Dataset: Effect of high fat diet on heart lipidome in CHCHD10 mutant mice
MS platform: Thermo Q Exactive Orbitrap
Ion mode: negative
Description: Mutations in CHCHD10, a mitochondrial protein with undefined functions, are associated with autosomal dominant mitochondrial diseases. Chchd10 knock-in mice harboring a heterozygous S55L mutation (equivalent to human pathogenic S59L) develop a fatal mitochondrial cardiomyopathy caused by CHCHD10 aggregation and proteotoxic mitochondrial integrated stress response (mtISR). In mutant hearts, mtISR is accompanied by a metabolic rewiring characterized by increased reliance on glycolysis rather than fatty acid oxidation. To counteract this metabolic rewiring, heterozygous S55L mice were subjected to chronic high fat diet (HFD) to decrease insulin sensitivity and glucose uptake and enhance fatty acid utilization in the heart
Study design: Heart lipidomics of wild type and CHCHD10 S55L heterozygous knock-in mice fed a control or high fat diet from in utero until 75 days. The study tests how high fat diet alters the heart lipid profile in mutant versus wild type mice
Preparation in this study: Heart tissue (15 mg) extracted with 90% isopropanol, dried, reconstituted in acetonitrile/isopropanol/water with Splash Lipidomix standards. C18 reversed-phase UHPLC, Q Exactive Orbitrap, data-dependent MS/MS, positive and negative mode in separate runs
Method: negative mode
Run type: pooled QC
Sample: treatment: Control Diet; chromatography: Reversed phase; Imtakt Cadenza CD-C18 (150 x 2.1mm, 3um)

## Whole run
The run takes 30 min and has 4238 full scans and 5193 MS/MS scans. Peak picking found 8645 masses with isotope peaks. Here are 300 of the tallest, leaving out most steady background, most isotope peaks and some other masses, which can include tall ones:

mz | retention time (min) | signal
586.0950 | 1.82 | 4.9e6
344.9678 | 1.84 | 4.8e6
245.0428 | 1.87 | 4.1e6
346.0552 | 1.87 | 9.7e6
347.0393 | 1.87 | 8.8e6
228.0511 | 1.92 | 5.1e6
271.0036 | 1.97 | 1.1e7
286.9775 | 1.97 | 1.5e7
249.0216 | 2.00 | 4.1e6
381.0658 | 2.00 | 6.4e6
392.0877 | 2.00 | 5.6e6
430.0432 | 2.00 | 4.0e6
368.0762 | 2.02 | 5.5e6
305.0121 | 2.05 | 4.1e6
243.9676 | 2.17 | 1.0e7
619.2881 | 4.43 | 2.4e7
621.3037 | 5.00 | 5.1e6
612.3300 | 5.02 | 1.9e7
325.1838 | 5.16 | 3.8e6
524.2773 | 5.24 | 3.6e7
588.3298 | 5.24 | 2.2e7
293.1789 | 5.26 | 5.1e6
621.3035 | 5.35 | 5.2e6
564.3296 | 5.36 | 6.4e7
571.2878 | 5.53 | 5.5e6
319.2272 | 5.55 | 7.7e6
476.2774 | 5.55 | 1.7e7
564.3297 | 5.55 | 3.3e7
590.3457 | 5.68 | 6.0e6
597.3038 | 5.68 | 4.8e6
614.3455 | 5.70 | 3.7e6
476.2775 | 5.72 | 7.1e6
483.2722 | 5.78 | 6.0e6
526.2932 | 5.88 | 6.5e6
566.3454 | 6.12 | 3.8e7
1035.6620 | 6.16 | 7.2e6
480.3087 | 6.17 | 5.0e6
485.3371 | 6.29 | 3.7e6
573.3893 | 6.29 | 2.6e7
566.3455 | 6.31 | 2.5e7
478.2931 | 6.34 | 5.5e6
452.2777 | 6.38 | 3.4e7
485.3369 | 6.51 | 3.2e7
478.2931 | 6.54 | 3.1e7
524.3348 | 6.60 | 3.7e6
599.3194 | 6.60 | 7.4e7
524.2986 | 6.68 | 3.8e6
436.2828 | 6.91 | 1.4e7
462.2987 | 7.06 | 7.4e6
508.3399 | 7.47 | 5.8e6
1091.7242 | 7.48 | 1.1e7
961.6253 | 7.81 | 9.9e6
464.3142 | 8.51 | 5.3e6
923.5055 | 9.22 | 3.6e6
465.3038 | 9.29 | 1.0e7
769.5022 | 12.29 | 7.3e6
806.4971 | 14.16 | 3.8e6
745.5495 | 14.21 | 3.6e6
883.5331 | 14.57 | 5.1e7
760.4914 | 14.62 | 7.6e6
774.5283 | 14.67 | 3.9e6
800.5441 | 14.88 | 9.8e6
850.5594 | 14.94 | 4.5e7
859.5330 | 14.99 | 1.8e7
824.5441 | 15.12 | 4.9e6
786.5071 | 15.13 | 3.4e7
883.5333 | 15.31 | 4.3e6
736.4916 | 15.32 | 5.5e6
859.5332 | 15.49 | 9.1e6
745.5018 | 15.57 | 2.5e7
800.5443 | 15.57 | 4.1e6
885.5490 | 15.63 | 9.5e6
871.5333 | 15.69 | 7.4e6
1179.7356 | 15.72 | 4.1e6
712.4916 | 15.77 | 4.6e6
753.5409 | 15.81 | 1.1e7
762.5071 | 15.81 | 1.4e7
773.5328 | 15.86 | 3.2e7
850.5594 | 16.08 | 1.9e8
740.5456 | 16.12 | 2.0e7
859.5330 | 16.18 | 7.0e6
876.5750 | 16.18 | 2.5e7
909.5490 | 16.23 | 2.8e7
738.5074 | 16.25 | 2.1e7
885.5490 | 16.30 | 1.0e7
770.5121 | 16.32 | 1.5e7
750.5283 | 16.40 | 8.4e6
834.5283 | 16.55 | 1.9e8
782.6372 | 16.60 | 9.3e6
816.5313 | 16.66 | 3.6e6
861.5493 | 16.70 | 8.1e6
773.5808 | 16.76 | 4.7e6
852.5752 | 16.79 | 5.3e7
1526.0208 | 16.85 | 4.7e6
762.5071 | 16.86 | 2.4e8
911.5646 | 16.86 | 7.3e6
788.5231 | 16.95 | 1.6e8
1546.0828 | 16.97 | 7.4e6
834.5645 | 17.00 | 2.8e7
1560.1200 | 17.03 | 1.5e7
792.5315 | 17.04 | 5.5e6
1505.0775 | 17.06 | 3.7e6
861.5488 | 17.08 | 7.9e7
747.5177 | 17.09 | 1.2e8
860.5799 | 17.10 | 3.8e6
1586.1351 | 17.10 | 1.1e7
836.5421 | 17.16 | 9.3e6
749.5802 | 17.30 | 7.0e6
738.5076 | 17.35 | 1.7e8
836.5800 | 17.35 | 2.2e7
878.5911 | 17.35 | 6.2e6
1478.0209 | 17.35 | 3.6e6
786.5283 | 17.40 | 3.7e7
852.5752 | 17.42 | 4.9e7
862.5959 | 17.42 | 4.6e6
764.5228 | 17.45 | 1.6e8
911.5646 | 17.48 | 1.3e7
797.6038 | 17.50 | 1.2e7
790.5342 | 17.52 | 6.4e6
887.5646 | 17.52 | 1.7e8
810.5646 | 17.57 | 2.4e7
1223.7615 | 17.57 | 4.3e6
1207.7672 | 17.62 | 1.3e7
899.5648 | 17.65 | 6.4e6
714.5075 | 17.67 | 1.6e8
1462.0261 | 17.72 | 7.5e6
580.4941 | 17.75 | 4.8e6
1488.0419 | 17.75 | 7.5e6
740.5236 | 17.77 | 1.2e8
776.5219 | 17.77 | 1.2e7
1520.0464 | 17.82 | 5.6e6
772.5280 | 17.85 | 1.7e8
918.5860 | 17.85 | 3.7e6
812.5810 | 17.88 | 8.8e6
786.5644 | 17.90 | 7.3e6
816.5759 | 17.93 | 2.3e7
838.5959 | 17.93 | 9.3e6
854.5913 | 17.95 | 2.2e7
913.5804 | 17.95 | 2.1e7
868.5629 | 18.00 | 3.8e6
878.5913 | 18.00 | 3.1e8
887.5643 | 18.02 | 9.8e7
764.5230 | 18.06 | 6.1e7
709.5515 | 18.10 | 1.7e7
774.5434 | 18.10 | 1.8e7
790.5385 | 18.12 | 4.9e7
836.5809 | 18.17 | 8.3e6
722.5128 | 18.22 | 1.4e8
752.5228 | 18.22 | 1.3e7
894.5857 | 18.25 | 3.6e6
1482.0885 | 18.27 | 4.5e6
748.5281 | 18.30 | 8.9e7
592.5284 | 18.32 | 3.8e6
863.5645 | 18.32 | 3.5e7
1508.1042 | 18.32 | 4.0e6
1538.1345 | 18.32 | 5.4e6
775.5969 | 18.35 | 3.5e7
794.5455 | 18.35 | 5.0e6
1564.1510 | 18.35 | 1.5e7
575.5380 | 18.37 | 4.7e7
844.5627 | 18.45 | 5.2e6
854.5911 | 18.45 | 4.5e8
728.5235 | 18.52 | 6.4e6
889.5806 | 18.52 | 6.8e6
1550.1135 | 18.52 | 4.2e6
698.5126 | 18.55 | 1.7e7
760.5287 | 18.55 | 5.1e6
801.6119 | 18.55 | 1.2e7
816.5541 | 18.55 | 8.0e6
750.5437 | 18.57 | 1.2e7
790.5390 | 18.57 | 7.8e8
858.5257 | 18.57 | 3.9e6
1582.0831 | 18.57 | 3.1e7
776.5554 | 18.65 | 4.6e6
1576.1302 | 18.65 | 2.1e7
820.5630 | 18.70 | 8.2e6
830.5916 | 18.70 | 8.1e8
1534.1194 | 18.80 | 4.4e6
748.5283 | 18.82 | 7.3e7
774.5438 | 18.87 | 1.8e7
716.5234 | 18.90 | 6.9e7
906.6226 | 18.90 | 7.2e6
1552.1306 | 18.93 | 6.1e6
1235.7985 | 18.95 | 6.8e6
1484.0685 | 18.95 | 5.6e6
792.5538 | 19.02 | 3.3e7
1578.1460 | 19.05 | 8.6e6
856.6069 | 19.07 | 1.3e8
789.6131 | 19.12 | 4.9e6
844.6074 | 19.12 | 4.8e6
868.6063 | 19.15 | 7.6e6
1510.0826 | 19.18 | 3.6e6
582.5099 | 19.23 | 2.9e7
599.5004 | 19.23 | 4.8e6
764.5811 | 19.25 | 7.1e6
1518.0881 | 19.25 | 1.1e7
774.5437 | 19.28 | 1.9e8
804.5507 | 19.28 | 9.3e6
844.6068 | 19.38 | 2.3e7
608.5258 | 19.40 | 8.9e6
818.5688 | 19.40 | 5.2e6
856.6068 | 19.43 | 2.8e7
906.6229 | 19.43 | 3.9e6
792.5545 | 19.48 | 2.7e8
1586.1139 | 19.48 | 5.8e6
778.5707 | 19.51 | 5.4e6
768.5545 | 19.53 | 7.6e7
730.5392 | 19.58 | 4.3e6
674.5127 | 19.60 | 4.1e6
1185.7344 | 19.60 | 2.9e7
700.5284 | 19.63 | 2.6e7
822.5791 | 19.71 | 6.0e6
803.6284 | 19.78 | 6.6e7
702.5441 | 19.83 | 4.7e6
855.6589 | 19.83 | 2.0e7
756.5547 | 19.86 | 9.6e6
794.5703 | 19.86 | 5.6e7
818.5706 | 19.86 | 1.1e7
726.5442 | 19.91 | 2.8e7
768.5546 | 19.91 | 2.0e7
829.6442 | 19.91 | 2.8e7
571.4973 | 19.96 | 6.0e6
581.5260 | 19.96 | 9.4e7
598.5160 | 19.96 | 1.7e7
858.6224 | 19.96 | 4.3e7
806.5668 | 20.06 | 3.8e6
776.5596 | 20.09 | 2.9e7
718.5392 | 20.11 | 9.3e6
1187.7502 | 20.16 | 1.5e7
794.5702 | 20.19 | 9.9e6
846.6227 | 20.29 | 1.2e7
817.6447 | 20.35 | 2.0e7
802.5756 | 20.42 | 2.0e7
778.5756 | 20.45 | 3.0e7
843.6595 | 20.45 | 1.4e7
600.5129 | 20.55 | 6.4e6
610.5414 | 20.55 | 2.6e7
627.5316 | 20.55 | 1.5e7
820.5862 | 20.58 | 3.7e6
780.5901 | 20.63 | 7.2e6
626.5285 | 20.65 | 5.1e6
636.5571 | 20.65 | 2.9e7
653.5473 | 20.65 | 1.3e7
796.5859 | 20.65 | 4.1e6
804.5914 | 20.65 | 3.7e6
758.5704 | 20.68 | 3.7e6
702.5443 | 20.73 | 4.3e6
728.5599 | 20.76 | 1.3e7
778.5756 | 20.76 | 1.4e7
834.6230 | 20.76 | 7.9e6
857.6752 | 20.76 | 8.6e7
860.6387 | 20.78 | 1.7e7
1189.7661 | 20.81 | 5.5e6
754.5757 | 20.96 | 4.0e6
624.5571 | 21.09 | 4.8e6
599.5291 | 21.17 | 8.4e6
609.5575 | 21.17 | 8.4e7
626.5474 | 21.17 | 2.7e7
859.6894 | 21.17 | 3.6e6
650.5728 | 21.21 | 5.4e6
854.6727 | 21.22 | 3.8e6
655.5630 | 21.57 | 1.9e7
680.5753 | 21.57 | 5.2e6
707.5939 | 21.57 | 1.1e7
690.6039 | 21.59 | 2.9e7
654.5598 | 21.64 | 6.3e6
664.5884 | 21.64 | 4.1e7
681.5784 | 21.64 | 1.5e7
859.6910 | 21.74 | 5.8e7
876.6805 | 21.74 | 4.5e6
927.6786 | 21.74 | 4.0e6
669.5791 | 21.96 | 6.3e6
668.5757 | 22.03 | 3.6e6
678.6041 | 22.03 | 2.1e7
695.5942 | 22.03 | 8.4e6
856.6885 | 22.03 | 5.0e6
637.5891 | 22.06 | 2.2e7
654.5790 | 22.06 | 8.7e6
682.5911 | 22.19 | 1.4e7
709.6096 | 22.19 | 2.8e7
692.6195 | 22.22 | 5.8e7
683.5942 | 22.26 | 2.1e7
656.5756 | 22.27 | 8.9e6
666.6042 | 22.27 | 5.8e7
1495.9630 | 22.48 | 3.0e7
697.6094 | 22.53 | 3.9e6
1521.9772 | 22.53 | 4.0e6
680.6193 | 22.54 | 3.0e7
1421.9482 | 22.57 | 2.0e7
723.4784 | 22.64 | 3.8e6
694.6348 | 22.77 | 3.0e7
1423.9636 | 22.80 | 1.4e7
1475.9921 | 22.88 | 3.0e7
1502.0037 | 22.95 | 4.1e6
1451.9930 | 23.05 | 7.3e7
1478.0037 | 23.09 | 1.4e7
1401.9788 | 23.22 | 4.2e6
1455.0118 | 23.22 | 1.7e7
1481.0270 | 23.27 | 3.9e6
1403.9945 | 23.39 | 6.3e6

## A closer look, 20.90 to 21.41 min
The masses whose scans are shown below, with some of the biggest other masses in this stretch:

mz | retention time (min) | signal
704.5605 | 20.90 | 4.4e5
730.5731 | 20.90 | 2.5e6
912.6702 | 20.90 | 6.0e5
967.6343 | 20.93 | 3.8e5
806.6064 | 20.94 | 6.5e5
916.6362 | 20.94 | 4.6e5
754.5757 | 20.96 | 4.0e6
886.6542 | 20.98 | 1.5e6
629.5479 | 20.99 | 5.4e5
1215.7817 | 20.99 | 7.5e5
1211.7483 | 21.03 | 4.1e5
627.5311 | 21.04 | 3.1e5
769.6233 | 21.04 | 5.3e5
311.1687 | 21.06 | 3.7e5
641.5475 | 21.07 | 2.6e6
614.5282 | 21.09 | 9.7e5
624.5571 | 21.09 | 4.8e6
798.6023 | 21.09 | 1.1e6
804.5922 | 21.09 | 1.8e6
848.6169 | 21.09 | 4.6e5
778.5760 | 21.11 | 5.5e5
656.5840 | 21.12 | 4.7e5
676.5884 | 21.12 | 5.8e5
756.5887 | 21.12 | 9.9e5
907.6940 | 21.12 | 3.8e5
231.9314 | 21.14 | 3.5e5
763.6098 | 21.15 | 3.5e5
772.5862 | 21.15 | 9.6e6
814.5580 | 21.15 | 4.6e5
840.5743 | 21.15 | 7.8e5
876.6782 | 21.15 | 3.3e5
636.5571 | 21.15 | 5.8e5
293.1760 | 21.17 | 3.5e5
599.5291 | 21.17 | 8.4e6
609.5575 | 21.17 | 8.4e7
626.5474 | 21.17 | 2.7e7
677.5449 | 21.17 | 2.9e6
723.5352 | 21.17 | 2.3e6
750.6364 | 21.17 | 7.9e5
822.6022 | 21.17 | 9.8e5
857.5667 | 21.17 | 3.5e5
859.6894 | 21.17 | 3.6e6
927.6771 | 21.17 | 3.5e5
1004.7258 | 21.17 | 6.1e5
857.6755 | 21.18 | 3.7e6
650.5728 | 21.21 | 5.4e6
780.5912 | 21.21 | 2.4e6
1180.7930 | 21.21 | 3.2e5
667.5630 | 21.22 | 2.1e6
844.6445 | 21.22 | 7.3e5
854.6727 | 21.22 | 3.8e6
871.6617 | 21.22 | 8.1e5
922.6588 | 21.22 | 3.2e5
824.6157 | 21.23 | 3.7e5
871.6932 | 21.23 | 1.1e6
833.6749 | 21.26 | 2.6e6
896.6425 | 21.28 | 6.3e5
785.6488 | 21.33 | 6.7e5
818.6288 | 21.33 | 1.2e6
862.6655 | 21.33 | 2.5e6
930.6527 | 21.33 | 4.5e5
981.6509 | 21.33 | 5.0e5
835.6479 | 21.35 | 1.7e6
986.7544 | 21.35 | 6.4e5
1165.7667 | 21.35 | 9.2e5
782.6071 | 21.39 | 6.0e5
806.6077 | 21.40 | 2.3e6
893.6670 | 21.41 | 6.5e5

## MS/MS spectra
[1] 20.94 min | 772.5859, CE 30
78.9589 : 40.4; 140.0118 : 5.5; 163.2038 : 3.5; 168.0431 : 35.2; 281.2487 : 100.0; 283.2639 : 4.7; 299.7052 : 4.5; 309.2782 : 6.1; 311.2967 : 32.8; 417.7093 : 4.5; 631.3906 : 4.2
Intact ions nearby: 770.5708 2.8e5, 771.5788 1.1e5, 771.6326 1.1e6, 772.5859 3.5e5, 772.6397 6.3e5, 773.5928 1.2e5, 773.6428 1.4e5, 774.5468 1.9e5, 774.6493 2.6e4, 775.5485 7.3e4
C43H83NO8P-; most likely C43H84NO8P as [M-H]-. No structure assigned. Class: Glycerophospholipids.
Peak assignments: 283.2639: C18H35O2-; 281.2487: C18H33O2-; 168.0431: C4H11NO4P-; 140.0118: C2H7NO4P-; 78.9589: O3P-

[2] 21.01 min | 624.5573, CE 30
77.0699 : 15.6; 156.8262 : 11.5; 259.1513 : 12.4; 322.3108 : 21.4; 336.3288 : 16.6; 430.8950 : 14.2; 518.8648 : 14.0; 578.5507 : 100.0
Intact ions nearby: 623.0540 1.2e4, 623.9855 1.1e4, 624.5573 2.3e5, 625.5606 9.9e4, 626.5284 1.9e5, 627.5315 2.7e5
Composition C38H74NO5-; not identified further. Class: Sphingolipids. This scan alone may not settle the call.
Peak assignments: 578.5507: C37H72NO3- (CH2O2 lost); 322.3108: C21H40NO-

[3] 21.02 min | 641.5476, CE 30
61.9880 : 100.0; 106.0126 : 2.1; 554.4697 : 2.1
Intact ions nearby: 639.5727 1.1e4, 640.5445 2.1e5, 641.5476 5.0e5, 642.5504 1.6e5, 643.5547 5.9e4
Elutes with scan 2, and the two masses fit one molecule, C37H73NO3, as [M+HCOO]- there and [M+NO3]- here. Going by this scan only: Formula candidates: C37H73N2O6-, score 0.37.

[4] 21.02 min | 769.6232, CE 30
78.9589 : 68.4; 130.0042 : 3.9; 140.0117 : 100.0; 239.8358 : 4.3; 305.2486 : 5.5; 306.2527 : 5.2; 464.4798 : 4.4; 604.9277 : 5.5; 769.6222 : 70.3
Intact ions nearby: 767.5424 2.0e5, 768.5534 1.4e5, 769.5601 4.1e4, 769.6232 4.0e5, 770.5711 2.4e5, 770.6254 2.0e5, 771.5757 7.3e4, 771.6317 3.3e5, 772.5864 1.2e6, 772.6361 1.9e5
Likely the lipid PE-Cer 42:2;O2 (C44H87N2O6P, [M-H]-).
Peak assignments: 769.6222: C44H86N2O6P- precursor; 305.2486: C20H33O2-; 140.0117: C2H7NO4P-; 78.9589: O3P-

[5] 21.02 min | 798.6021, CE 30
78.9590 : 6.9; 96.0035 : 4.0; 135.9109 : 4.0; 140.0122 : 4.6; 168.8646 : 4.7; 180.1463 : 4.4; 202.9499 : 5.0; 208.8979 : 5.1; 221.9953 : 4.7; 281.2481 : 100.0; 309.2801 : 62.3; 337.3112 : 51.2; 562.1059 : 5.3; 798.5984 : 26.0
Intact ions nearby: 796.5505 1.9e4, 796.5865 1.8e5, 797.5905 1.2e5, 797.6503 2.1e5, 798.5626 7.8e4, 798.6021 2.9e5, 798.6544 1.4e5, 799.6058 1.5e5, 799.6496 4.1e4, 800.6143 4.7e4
Level 3: PE 40:2 | C45H86NO8P | [M-H]-.
Peak assignments: 798.5984: C45H85NO8P- precursor; 337.3112: C22H41O2-; 309.2801: C20H37O2-; 281.2481: C18H33O2-; 221.9953: C9H5NO4P-; 140.0122: C2H7NO4P-; 78.9590: O3P-

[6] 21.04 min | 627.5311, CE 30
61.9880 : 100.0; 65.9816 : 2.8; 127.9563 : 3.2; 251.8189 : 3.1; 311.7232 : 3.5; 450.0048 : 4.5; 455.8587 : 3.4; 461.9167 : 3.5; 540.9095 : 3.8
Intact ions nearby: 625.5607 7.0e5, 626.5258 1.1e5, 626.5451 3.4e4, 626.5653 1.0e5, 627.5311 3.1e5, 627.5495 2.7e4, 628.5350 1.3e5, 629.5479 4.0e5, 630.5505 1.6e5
Formula candidates: C36H71N2O6-, score 0.49.

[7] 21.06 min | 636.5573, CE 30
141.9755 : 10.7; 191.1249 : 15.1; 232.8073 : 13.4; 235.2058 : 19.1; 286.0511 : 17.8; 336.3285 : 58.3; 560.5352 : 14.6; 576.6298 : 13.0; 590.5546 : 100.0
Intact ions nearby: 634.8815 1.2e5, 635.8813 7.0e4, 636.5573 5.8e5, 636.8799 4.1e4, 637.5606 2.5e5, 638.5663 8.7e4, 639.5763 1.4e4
Composition C39H74NO5-; not identified further. This scan alone may not settle the call.

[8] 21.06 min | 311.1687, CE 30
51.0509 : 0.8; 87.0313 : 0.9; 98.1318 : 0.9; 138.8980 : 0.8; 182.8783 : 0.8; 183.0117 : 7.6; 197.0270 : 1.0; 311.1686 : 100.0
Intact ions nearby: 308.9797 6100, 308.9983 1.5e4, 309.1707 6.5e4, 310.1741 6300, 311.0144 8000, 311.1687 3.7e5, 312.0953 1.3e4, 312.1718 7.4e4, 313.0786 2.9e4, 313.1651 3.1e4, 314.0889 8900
C17H27O3S-; most likely C17H28O3S as [M-H]-. No structure assigned.
Peak assignments: 311.1686: C17H27O3S- precursor; 197.0270: C9H9O3S-; 183.0117: C8H7O3S-
Candidates for C17H28O3S [M-H]-, with the chance of each: 4-undecan-3-ylbenzenesulfonic acid, CCCCCCCCC(CC)c1ccc(S(=O)(=O)O)cc1 34%; C11-LAS, CCCCCCC(CCCC)c1ccc(S(=O)(=O)O)cc1 18%; 4-undecylbenzenesulfonic acid, CCCCCCCCCCCc1ccc(S(=O)(=O)O)cc1 4%; 4-undecan-6-ylbenzenesulfonic acid, CCCCCC(CCCCC)c1ccc(S(=O)(=O)O)cc1 4%; 4-undecan-4-ylbenzenesulfonic acid, CCCCCCCC(CCC)c1ccc(S(=O)(=O)O)cc1 (in silico) 3%; not listed 37%

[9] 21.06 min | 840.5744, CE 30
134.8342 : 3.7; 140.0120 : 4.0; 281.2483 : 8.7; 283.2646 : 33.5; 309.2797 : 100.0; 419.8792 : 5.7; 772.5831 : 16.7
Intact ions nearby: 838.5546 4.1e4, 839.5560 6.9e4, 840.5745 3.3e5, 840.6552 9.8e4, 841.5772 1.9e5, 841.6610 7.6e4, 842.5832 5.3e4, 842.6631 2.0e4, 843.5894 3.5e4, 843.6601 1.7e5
Elutes with scan 1, and together they fit one molecule, C43H84NO8P, as [M-H]- there and [M-H+HCOONa]- here. Going by this scan only: Best ion formula, uncertain: C46H83NO10P-. This spectrum alone may not be enough to confirm it.
Peak assignments: 309.2797: C20H37O2-; 283.2646: C18H35O2-; 281.2483: C18H33O2-

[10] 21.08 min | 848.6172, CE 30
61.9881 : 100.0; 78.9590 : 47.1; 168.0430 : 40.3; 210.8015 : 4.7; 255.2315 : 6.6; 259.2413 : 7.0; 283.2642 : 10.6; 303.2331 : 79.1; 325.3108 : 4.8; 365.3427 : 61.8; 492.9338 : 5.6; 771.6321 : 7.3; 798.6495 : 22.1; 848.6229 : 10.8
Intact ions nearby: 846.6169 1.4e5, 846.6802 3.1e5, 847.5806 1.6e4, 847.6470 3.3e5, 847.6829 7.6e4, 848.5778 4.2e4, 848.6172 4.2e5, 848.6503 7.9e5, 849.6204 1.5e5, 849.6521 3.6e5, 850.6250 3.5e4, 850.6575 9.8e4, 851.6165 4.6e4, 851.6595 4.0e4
Composition C49H87NO8P-; not identified further. Class: Glycerophospholipids.
Peak assignments: 848.6229: C49H87NO8P- precursor; 365.3427: C24H45O2-; 325.3108: C21H41O2-; 303.2331: C20H31O2-; 283.2642: C18H35O2-; 168.0430: C4H11NO4P-; 78.9590: O3P-

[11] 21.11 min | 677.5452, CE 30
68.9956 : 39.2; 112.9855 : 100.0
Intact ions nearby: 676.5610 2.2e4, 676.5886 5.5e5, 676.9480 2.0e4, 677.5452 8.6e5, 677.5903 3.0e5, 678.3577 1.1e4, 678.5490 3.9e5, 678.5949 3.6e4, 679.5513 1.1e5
Composition C38H74N2NaO6-; not identified further. This ion alone may not settle the call.
Peak assignments: 112.9855: C2H2NaO4-; 68.9956: CH2NaO2-

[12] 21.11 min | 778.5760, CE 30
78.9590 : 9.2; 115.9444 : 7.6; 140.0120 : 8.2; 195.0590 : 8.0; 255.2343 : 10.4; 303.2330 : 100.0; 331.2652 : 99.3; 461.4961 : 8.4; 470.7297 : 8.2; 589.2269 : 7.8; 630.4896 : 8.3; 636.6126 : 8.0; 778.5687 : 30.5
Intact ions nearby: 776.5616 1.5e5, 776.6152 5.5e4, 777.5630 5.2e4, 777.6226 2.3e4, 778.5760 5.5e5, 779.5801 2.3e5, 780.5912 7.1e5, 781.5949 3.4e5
Tentatively the lipid PE O-38:2 (C43H84NO7P, [M+Na-2H]-). This ion alone may not settle the call.
Peak assignments: 778.5687: C43H82NNaO7P- precursor; 303.2330: C20H31O2-; 78.9590: O3P-

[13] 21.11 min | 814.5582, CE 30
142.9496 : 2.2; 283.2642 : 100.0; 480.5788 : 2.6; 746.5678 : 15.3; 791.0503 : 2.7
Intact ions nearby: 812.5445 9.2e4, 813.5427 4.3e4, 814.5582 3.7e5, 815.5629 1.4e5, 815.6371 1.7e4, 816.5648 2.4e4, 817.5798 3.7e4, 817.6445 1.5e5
Best ion formula, uncertain: C44H81NO10P-. This scan alone may not settle the call.
Peak assignments: 283.2642: C18H35O2-

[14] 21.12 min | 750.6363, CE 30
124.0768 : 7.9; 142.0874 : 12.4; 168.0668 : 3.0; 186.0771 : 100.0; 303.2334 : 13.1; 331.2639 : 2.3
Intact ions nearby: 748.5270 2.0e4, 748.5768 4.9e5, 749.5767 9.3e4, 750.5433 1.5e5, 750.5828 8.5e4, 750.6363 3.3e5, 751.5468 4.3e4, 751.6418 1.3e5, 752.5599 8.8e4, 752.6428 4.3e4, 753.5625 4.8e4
Formula candidates: C42H89NO7P-, score 0.60; C44H84N3O6-, score 0.39. Under C42H89NO7P-: fragments: 303.2334 C20H31O2-, 186.0771 C8H12NO4-, 142.0874 C7H12NO2-, 124.0768 C7H10NO-.

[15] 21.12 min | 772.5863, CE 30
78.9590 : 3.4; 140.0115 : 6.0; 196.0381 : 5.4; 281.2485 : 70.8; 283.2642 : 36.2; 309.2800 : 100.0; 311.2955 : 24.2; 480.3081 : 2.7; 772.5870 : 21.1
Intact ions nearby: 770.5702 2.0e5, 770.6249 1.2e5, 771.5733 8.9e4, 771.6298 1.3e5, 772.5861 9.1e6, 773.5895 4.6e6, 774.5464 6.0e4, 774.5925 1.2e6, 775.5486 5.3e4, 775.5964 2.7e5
Level 3: PE 38:1 | C43H84NO8P | [M-H]-. Sum composition; the individual chains are not resolved.
Peak assignments: 772.5870: C43H83NO8P- precursor; 311.2955: C20H39O2-; 309.2800: C20H37O2-; 283.2642: C18H35O2-; 281.2485: C18H33O2-; 196.0381: C5H11NO5P-; 140.0115: C2H7NO4P-

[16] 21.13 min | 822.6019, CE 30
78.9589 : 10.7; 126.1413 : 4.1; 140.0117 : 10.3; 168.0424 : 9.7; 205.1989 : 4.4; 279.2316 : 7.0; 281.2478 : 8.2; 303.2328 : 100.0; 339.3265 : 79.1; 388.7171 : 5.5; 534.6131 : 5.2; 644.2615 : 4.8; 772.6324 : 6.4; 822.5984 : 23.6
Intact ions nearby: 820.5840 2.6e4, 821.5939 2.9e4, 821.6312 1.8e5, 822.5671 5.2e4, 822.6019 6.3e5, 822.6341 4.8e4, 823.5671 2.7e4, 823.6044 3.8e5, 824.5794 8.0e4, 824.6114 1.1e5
Lipid: PE 20:4_22:0 (C47H86NO8P, [M-H]-). Double-bond positions are not determined.
Peak assignments: 822.5984: C47H85NO8P- precursor; 339.3265: C22H43O2-; 303.2328: C20H31O2-; 281.2478: C18H33O2-; 168.0424: C4H11NO4P-; 140.0117: C2H7NO4P-; 78.9589: O3P-

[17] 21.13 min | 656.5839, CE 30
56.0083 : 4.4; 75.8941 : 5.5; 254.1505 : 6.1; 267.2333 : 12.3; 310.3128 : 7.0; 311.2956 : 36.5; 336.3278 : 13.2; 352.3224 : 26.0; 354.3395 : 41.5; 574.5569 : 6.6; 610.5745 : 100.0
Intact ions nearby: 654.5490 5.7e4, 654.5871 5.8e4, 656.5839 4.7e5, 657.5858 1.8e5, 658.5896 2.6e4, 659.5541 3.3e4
Composition C39H78NO6-; not identified further.

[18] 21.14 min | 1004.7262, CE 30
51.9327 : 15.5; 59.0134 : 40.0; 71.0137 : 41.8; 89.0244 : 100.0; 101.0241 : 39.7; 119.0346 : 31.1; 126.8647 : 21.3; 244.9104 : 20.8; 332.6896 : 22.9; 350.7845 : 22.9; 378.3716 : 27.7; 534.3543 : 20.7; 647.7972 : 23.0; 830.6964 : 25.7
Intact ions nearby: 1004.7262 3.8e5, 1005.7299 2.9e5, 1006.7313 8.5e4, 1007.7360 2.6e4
Best ion formula, uncertain: C54H102NO15-.
Peak assignments: 119.0346: C4H7O4-; 101.0241: C4H5O3-; 89.0244: C3H5O3-; 71.0137: C3H3O2-; 59.0134: C2H3O2-

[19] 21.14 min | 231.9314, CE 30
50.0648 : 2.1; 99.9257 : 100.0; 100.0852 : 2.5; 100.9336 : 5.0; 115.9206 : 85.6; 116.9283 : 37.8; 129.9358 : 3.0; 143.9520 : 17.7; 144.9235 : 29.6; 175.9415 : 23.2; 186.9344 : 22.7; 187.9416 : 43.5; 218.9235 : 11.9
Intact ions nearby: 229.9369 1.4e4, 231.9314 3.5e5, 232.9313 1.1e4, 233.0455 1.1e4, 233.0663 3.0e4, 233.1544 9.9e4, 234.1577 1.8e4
Reads as inorganic or metal-containing ion.

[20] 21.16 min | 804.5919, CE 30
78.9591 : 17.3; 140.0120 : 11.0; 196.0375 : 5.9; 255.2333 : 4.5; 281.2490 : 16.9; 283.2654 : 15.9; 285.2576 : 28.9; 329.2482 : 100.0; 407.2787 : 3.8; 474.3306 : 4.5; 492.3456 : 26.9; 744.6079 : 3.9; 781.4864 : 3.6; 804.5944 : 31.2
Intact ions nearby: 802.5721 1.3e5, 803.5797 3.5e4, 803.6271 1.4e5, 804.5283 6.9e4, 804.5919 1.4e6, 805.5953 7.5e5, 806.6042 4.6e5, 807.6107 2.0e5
Tentatively the lipid PE O-42:6 (C47H84NO7P, [M-H]-).
Peak assignments: 804.5944: C47H83NO7P- precursor; 492.3456: C25H51NO6P-; 329.2482: C22H33O2-; 285.2576: C21H33-; 281.2490: C18H33O2-; 255.2333: C16H31O2-; 196.0375: C5H11NO5P-; 140.0120: C2H7NO4P-; 78.9591: O3P-

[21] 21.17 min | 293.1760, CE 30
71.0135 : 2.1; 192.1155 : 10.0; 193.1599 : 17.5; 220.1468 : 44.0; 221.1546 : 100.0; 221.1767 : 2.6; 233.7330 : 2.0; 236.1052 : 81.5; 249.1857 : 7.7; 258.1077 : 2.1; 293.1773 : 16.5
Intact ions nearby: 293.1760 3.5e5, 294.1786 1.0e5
[M-H]- of C17H26O4; probably CC(C)(C)C1=CC(O)(CCC(=O)O)C=C(C(C)(C)C)C1=O or a near isomer. Class: Prenol lipids.
Peak assignments: 293.1773: C17H25O4- precursor; 249.1857: C16H25O2- (CO2 lost); 236.1052: C13H16O4-•; 221.1546: C14H21O2- (C3H4O2 lost); 220.1468: C14H20O2-•; 193.1599: C13H21O-
Candidates for C17H26O4 [M-H]-, with the chance of each: CC(C)(C)C1=CC(O)(CCC(=O)O)C=C(C(C)(C)C)C1=O 46%; not listed 54%

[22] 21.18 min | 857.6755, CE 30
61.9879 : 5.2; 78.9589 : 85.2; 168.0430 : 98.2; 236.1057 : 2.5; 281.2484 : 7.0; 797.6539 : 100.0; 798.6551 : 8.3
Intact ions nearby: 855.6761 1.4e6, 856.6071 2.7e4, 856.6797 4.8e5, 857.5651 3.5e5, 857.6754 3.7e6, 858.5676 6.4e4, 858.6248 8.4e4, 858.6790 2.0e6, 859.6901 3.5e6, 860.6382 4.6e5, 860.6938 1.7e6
Level 3: SM 42:2;O2 | C47H93N2O6P | [M+HCOO]-. Sum composition; the individual chains are not resolved.
Peak assignments: 797.6539: C46H90N2O6P- (C2H4O2 lost); 281.2484: C18H33O2-; 168.0430: C4H11NO4P-; 78.9589: O3P-

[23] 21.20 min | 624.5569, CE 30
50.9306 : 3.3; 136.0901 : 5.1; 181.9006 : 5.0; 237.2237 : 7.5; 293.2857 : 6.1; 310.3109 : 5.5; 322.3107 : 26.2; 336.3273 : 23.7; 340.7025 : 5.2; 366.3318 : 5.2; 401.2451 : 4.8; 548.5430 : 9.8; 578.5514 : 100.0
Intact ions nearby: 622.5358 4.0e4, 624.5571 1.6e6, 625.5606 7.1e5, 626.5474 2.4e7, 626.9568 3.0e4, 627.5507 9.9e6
Composition C38H74NO5-; not identified further. Class: Sphingolipids.
Peak assignments: 578.5514: C37H72NO3- (CH2O2 lost); 336.3273: C22H42NO-; 322.3107: C21H40NO-; 310.3109: C20H40NO-; 293.2857: C20H37O-

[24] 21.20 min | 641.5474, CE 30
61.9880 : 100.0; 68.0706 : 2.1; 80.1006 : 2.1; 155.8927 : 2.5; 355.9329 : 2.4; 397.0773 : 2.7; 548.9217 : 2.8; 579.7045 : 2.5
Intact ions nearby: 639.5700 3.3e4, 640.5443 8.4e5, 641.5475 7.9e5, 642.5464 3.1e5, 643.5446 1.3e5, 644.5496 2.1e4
Appears at about the same time as scan 2, and the two masses fit one molecule, C37H73NO3, as [M+HCOO]- there and [M+NO3]- here. Without that clue: Formula candidates: C37H73N2O6-, score 0.39.

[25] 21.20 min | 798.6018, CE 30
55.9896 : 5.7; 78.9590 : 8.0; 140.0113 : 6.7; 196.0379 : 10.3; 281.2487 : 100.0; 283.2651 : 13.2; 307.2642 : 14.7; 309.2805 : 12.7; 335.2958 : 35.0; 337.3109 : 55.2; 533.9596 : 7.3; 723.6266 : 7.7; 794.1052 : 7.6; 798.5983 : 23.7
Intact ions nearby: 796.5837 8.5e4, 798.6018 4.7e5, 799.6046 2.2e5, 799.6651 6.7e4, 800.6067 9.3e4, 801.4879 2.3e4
The fragments point to phosphatidylethanolamine: PE 18:1_22:1, C45H86NO8P, [M-H]-. Chain lengths come from the fragments; sn-positions and double-bond positions are open.
Peak assignments: 798.5983: C45H85NO8P- precursor; 337.3109: C22H41O2-; 335.2958: C22H39O2-; 309.2805: C20H37O2-; 307.2642: C20H35O2-; 281.2487: C18H33O2-; 196.0379: C5H11NO5P-; 140.0113: C2H7NO4P-; 78.9590: O3P-

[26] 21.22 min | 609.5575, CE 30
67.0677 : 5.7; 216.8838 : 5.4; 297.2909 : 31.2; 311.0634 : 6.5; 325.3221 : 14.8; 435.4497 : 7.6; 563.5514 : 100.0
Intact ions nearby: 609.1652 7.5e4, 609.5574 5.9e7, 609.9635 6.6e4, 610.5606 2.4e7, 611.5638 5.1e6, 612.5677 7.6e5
Composition C37H73N2O4-; not identified further. Class: Fatty Acyls.
Peak assignments: 563.5514: C36H71N2O2- (CH2O2 lost); 325.3221: C20H41N2O-; 297.2909: C18H37N2O-

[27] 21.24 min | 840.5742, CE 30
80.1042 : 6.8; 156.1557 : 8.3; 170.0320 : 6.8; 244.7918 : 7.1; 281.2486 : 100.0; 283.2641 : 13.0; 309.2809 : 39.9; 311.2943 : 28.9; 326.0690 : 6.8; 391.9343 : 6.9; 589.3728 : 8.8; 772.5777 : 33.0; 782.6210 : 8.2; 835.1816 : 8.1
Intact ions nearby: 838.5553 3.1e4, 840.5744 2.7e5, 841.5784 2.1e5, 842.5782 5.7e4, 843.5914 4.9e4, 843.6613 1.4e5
Elutes with scan 15, and the two masses fit one molecule, C43H84NO8P, as [M-H]- there and [M-H+HCOONa]- here. From this scan alone: Best ion formula, uncertain: C46H83NO10P-. This spectrum alone may not be enough to confirm it.
Peak assignments: 311.2943: C20H39O2-; 283.2641: C18H35O2-; 281.2486: C18H33O2-

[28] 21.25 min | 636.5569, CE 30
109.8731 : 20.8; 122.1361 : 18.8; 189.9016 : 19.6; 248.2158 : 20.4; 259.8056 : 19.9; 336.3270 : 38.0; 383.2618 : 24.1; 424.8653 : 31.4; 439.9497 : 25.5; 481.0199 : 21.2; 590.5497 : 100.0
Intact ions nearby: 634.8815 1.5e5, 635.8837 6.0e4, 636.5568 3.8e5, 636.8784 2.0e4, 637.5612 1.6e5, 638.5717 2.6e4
Composition C39H74NO5-; not identified further. Some main peaks are unassigned, so the spectrum may be mixed.

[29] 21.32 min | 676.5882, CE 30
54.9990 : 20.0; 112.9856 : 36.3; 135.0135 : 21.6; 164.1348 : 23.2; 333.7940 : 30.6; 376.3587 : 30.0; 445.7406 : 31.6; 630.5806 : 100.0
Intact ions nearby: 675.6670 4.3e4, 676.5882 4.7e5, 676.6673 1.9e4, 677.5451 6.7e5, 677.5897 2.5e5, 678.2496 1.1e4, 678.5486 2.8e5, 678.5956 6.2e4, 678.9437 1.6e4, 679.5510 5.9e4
Best ion formula, uncertain: C42H78NO5-.

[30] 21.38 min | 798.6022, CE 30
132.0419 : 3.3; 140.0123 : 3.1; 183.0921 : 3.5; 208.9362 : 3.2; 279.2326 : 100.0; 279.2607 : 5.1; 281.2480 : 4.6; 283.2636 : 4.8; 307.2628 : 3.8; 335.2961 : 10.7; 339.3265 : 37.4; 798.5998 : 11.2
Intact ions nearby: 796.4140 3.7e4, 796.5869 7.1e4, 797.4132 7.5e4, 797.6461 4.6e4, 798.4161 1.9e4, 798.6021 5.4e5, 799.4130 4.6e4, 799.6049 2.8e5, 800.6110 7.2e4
The fragments point to phosphatidylethanolamine: PE 18:2_22:0, C45H86NO8P, [M-H]-. Double-bond positions are not determined.
Peak assignments: 798.5998: C45H85NO8P- precursor; 339.3265: C22H43O2-; 335.2961: C22H39O2-; 283.2636: C18H35O2-; 281.2480: C18H33O2-; 279.2326: C18H31O2-

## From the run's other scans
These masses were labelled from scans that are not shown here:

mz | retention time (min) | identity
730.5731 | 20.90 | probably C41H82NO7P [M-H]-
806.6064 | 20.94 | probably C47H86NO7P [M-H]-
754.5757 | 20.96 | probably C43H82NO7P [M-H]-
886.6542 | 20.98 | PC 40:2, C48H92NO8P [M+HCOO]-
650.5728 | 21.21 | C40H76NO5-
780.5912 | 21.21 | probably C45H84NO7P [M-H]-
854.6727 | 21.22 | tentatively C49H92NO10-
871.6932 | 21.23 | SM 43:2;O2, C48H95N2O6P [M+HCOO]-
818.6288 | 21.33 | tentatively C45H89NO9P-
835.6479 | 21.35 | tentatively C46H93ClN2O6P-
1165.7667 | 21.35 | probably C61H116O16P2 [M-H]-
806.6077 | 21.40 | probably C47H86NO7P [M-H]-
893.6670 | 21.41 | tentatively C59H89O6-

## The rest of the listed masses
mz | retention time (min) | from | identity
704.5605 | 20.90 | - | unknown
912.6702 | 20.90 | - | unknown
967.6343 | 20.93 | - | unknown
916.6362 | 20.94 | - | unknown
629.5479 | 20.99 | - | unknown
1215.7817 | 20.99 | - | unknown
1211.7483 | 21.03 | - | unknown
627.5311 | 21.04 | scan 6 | unknown
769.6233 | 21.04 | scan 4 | likely PE-Cer 42:2;O2, C44H87N2O6P [M-H]-
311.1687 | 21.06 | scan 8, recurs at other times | probably C17H28O3S [M-H]- (perhaps background, or a peak's tail)
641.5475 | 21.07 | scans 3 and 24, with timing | probably [M+NO3]- of the molecule that gives 624.5571 (C37H73NO3)
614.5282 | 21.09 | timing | probably [M+Cl]- of the molecule that gives 624.5571 (C37H73NO3)
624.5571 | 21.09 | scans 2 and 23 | probably C38H74NO5-, which with 614.5282 and 641.5475 fits [M+HCOO]- of C37H73NO3
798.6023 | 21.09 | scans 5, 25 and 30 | PE 40:2, C45H86NO8P [M-H]-
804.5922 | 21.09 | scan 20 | tentatively PE O-42:6, C47H84NO7P [M-H]-
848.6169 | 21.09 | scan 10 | C49H87NO8P-
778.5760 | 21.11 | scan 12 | tentatively PE O-38:2, C43H84NO7P [M+Na-2H]-
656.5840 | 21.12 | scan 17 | probably C39H78NO6-
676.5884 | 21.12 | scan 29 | tentatively C42H78NO5-
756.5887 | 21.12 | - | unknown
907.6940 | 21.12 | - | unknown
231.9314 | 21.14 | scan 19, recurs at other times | probably an inorganic or metal-containing ion (perhaps background, or a peak's tail)
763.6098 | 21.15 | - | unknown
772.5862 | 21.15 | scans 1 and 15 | PE 38:1, C43H84NO8P [M-H]-
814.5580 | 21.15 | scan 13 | tentatively C44H81NO10P-
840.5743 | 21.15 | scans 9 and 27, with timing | tentatively C46H83NO10P-, though it may just be [M-H+HCOONa]- of the molecule that gives 772.5862 (PE 38:1)
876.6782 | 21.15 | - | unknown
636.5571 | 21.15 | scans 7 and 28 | probably C39H74NO5-
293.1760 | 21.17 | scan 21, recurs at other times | likely CC(C)(C)C1=CC(O)(CCC(=O)O)C=C(C(C)(C)C)C1=O or an isomer, C17H26O4 [M-H]-, usually a lab contaminant (perhaps background, or a peak's tail)
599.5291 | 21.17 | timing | probably [M+Cl]- of the molecule that gives 609.5575 (C36H72N2O2)
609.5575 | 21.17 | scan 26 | C37H73N2O4-, which with 599.5291, 626.5474 and 677.5449 fits [M+HCOO]- of C36H72N2O2
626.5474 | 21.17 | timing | probably [M+NO3]- of the molecule that gives 609.5575 (C36H72N2O2)
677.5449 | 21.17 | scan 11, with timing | probably [M+HCOO+HCOONa]- of the molecule that gives 609.5575 (C36H72N2O2)
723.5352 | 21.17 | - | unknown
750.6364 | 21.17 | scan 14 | unknown
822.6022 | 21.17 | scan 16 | PE 20:4_22:0, C47H86NO8P [M-H]-
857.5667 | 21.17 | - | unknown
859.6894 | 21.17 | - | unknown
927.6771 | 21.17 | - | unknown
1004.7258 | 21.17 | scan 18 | tentatively C54H102NO15-
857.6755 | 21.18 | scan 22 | SM 42:2;O2, C47H93N2O6P [M+HCOO]-
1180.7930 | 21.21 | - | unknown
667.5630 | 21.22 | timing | probably [M+NO3]- of the molecule that gives 650.5728 (C39H75NO3)
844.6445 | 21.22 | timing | probably [M+Cl]- of the molecule that gives 854.6727 (tentatively C48H91NO8)
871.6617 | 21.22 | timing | probably [M+NO3]- of the molecule that gives 854.6727 (tentatively C48H91NO8)
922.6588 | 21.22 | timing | probably [M+HCOO+HCOONa]- of the molecule that gives 854.6727 (tentatively C48H91NO8)
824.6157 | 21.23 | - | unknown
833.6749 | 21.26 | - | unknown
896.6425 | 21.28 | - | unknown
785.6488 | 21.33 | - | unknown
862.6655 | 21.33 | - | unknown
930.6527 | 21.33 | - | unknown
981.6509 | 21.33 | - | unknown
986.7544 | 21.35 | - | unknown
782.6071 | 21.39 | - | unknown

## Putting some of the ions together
- At 21.09 min, 3 masses probably come from one molecule, C37H73NO3: 624.5571 [M+HCOO]-, 614.5282 [M+Cl]- and 641.5475 [M+NO3]-.
- At 21.17 min, 4 masses probably come from one molecule, C36H72N2O2: 609.5575 [M+HCOO]-, 599.5291 [M+Cl]-, 626.5474 [M+NO3]- and 677.5449 [M+HCOO+HCOONa]-.
- At 21.21 min, 2 masses probably come from one molecule, C39H75NO3: 650.5728 [M+HCOO]- and 667.5630 [M+NO3]-.
- At 21.22 min, 4 masses probably come from one molecule, C48H91NO8: 854.6727 [M+HCOO]-, 844.6445 [M+Cl]-, 871.6617 [M+NO3]- and 922.6588 [M+HCOO+HCOONa]-.